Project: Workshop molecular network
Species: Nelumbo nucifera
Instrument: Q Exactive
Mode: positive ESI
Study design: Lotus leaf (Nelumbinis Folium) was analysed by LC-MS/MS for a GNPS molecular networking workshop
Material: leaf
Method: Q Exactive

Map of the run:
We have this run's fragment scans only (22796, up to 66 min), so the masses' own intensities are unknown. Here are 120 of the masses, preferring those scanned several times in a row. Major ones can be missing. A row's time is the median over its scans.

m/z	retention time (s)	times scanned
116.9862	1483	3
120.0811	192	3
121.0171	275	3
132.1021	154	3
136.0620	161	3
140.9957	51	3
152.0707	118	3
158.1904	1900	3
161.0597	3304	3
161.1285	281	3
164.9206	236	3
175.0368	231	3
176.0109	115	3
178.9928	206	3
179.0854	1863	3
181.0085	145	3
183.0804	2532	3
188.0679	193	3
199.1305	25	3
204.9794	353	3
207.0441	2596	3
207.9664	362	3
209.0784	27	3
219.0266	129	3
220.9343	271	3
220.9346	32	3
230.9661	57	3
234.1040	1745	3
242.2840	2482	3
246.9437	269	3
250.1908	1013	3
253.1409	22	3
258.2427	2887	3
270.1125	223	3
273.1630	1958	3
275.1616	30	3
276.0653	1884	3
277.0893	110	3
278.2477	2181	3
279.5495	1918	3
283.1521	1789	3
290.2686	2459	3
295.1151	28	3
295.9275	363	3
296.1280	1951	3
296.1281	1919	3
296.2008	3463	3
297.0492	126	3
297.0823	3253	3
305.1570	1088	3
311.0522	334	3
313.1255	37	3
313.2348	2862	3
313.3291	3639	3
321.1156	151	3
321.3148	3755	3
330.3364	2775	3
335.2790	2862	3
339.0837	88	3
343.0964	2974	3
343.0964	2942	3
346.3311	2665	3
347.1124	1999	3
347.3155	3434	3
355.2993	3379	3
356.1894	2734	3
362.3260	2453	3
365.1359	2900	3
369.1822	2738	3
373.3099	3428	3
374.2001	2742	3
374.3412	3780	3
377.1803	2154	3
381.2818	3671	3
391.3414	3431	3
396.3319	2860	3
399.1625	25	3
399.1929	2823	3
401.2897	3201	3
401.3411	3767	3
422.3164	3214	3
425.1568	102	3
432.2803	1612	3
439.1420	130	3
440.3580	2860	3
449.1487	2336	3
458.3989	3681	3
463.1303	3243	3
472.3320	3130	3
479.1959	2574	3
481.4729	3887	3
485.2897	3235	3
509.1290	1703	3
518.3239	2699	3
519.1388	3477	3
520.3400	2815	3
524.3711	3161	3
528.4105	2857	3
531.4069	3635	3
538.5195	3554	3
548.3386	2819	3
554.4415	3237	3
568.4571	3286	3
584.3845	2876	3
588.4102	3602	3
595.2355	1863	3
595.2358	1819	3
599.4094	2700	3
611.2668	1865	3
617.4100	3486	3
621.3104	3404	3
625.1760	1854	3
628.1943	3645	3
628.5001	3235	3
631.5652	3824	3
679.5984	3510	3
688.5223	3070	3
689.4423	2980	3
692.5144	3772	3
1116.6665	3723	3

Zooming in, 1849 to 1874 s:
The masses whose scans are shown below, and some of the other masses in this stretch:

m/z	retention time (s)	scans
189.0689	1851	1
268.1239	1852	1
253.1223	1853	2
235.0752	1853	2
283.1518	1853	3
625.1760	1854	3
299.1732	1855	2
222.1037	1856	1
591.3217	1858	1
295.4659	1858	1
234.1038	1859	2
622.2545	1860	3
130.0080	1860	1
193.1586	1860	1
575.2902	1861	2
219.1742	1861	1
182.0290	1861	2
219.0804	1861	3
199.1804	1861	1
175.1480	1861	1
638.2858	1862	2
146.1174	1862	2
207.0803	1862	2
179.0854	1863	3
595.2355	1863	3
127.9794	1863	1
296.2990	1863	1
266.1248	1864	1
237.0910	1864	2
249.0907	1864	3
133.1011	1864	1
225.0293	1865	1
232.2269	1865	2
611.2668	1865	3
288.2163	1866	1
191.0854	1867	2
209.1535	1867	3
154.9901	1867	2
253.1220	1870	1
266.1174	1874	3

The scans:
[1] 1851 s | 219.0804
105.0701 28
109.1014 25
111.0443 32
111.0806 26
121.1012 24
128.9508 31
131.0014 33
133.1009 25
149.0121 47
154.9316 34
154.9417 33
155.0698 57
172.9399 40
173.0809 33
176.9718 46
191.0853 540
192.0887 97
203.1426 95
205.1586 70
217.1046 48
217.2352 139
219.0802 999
Likely formula C16H10O ([M+H]+, ion C16H11O+). (p = 0.74).
Peak assignments: m/z 219.0802 precursor; m/z 191.0853 C15H11+

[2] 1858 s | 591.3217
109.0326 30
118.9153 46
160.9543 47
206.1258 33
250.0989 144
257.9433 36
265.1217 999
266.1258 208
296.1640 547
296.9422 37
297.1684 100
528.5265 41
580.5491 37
[2M+H]+ of C19H21NO2; a weak lead is Nuciferine, COc1cc2c3c(c1OC)-c1ccccc1CC3N(C)CC2 or something close to it. Another ion of the same compound would help confirm this. (p = 0.57).
Peak assignments: m/z 296.1640 C19H22NO2+; m/z 265.1217 C18H17O2+; m/z 250.0989 C17H14O2+•

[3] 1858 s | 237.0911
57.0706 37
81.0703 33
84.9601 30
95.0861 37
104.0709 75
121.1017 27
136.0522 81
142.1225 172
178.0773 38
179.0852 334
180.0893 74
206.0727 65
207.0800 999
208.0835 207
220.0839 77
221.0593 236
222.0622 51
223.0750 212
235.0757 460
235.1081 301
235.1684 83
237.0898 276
Likely formula C16H12O2 ([M+H]+, ion C16H13O2+). (p = 0.86).
Peak assignments: m/z 237.0898 precursor; m/z 223.0750 C15H11O2+; m/z 221.0593 C15H9O2+; m/z 207.0800 C15H11O+; m/z 179.0852 C14H11+

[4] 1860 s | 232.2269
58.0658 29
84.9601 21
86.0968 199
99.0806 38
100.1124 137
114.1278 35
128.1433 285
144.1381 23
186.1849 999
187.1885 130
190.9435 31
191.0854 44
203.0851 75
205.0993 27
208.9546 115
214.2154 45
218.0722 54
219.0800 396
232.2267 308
Likely formula C13H29NO2 ([M+H]+, ion C13H30NO2+). (p = 0.84).
Peak assignments: m/z 232.2267 precursor; m/z 186.1849 C11H24NO+; m/z 128.1433 C8H18N+; m/z 100.1124 C6H14N+; m/z 86.0968 C5H12N+

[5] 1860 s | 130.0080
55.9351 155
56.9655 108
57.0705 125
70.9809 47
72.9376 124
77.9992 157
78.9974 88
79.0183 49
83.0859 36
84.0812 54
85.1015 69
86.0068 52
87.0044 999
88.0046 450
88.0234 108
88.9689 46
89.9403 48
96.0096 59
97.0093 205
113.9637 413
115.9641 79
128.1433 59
Formula: undetermined. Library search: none.

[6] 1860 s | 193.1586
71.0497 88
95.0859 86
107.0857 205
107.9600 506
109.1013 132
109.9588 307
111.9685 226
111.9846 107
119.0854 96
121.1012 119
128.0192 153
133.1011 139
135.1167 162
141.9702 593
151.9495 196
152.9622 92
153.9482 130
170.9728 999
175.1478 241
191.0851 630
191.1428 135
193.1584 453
Likely formula C13H20O ([M+H]+, ion C13H21O+). Much of the strong signal is not assigned to this ion.

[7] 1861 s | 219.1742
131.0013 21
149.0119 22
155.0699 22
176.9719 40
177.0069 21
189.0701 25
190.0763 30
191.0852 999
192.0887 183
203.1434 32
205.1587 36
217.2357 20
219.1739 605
Tentative composition C15H23O+.

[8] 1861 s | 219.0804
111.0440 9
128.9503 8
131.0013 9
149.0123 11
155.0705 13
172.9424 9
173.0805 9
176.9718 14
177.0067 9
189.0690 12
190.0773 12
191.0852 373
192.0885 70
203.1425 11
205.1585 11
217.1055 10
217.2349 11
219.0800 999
Likely formula C16H10O ([M+H]+, ion C16H11O+). (p = 0.76).
Peak assignments: m/z 219.0800 precursor; m/z 191.0852 C15H11+

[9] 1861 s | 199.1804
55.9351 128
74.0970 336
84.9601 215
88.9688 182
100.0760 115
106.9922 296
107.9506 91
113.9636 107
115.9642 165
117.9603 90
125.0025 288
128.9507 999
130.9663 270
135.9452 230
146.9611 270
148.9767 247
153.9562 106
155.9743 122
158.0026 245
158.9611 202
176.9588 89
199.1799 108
Tentative composition C11H23N2O+. The call may need more than this one scan. Much of the strong signal is not assigned to this ion.

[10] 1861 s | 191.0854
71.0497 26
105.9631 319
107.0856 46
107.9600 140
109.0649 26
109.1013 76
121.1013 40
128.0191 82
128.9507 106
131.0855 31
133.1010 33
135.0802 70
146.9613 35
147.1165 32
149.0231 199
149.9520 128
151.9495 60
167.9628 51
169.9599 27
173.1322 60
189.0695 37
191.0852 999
Tentative composition C15H11+. May be an in-source fragment.

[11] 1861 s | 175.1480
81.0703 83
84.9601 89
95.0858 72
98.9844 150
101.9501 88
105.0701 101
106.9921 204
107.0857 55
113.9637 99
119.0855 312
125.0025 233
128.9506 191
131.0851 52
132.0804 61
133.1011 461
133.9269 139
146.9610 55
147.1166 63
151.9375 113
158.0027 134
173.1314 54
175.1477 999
Tentative composition C13H19+. Another ion of the same compound would help confirm this.

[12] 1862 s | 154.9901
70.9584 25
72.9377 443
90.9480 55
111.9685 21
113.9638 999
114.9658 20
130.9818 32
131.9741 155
Reads as inorganic or metal-containing ion. (p = 0.80)

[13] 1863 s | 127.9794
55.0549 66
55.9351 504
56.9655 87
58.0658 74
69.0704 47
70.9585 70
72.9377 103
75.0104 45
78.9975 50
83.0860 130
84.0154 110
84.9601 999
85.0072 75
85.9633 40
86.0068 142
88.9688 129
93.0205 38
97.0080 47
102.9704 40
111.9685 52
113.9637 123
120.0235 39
Reads as inorganic or metal-containing ion. (p = 0.80)

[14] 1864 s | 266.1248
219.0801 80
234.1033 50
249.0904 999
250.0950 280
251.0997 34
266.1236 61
Tentative composition C18H17O2+. The selected precursor is its M+1 isotope peak. (p = 0.88)

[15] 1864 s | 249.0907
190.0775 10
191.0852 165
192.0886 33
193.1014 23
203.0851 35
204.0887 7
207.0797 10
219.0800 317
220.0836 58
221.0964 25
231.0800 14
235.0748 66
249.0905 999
Tentative composition C17H13O2+. (p = 0.67).
Peak assignments: m/z 249.0905 precursor; m/z 235.0748 C16H11O2+; m/z 231.0800 C17H11O+; m/z 221.0964 C16H13O+; m/z 219.0800 C16H11O+; m/z 203.0851 C16H11+; m/z 193.1014 C15H13+; m/z 191.0852 C15H11+

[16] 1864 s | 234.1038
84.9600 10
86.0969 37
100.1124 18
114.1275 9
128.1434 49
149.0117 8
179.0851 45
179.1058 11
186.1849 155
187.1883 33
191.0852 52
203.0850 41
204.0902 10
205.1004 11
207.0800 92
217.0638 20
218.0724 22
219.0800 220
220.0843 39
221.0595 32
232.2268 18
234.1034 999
Reads as metal adduct ion. (p = 0.52)

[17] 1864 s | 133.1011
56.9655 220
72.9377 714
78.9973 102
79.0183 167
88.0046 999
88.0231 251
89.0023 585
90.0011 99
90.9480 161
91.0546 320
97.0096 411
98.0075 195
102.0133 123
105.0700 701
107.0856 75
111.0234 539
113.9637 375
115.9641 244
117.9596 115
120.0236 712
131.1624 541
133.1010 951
Tentative composition C10H13+. May be an in-source fragment. Much of the strong signal is not assigned to this ion.

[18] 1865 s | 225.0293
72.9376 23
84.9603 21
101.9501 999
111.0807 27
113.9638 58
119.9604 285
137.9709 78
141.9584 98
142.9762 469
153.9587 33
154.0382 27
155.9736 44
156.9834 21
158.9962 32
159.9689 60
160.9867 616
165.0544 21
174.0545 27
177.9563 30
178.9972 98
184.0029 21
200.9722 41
Reads as inorganic or metal-containing ion. (p = 0.80)

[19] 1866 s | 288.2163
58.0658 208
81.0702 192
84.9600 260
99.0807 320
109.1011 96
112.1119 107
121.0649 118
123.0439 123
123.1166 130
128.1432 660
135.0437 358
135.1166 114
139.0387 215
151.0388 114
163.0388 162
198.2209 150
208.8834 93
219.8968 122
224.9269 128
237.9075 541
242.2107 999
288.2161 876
Tentative composition C15H30NO4+. (p = 0.63).
Peak assignments: m/z 288.2161 precursor; m/z 198.2209 C13H28N+; m/z 139.0387 C7H7O3+; m/z 135.1166 C10H15+; m/z 135.0437 C8H7O2+; m/z 128.1432 C8H18N+; m/z 123.1166 C9H15+; m/z 123.0439 C7H7O2+; m/z 121.0649 C8H9O+; m/z 112.1119 C7H14N+; m/z 109.1011 C8H13+; m/z 99.0807 C6H11O+; m/z 81.0702 C6H9+; m/z 58.0658 C3H8N+

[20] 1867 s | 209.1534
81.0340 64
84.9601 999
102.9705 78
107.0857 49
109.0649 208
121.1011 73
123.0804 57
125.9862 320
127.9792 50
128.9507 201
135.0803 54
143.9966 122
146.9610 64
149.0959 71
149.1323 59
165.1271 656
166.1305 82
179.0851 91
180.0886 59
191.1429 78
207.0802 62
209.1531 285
Tentative composition C13H21O2+. Much of the strong signal is not assigned to this ion.

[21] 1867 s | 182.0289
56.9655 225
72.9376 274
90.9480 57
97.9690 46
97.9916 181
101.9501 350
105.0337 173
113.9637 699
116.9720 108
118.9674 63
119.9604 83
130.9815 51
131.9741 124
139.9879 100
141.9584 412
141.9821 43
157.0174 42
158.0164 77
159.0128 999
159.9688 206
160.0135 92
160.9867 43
Reads as inorganic or metal-containing ion. (p = 0.80)

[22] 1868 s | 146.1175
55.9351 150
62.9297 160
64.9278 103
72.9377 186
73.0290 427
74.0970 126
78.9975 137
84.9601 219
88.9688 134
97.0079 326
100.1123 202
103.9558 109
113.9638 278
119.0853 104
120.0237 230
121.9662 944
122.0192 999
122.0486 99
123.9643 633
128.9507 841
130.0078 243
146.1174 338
Tentative composition C7H16NO2+. Much of the strong signal is not assigned to this ion.

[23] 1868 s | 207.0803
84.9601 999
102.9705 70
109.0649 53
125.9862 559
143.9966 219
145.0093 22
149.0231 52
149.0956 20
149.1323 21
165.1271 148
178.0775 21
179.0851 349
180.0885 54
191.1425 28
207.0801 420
The ion is C15H11O+. May be an in-source fragment. Much of the strong signal is not assigned to this ion.

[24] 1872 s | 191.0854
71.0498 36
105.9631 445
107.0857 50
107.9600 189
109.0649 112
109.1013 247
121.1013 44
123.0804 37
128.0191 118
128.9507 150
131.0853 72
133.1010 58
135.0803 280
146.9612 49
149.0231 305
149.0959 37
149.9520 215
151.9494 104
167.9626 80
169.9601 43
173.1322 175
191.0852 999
Tentative composition C15H11+. May be an in-source fragment. Much of the strong signal is not assigned to this ion.

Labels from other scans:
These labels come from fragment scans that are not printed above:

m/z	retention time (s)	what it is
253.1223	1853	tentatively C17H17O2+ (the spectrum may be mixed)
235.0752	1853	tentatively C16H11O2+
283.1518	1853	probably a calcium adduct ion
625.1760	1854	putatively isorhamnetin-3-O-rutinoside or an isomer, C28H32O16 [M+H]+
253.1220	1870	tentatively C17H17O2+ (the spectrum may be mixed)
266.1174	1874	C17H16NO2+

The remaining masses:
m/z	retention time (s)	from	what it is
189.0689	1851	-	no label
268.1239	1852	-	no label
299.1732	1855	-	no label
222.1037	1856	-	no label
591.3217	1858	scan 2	tentatively Nuciferine or an isomer, C19H21NO2 [2M+H]+
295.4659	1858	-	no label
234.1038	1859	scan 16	probably a metal adduct ion
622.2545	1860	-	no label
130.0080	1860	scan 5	no label
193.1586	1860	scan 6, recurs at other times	probably C13H20O [M+H]+ (the spectrum may be mixed) (perhaps background, or a peak's tail)
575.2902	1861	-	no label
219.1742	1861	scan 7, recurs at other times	tentatively C15H23O+ (perhaps background, or a peak's tail)
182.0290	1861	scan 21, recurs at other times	probably an inorganic or metal-containing ion (perhaps background, or a peak's tail)
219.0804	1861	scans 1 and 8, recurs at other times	probably C16H10O [M+H]+ (perhaps background, or a peak's tail)
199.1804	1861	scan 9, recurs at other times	tentatively C11H23N2O+ (the spectrum may be mixed) (perhaps background, or a peak's tail)
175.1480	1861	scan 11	tentatively C13H19+
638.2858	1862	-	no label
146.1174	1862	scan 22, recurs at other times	tentatively C7H16NO2+ (the spectrum may be mixed) (perhaps background, or a peak's tail)
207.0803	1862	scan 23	probably C15H11O+ (the spectrum may be mixed)
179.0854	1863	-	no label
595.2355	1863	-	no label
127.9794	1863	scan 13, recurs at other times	probably an inorganic or metal-containing ion (perhaps background, or a peak's tail)
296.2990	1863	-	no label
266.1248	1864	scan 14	perhaps an isotope peak of C18H17O2+
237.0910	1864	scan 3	probably C16H12O2 [M+H]+
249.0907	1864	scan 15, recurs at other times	tentatively C17H13O2+ (perhaps background, or a peak's tail)
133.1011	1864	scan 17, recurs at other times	tentatively C10H13+ (the spectrum may be mixed) (perhaps background, or a peak's tail)
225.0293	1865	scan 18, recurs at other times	probably an inorganic or metal-containing ion (perhaps background, or a peak's tail)
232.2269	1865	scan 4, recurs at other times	probably C13H29NO2 [M+H]+ (perhaps background, or a peak's tail)
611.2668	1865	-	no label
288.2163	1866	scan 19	tentatively C15H30NO4+
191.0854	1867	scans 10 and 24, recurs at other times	tentatively C15H11+ (perhaps background, or a peak's tail)
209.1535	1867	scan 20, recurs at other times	tentatively C13H21O2+ (the spectrum may be mixed) (perhaps background, or a peak's tail)
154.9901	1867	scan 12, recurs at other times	probably an inorganic or metal-containing ion (perhaps background, or a peak's tail)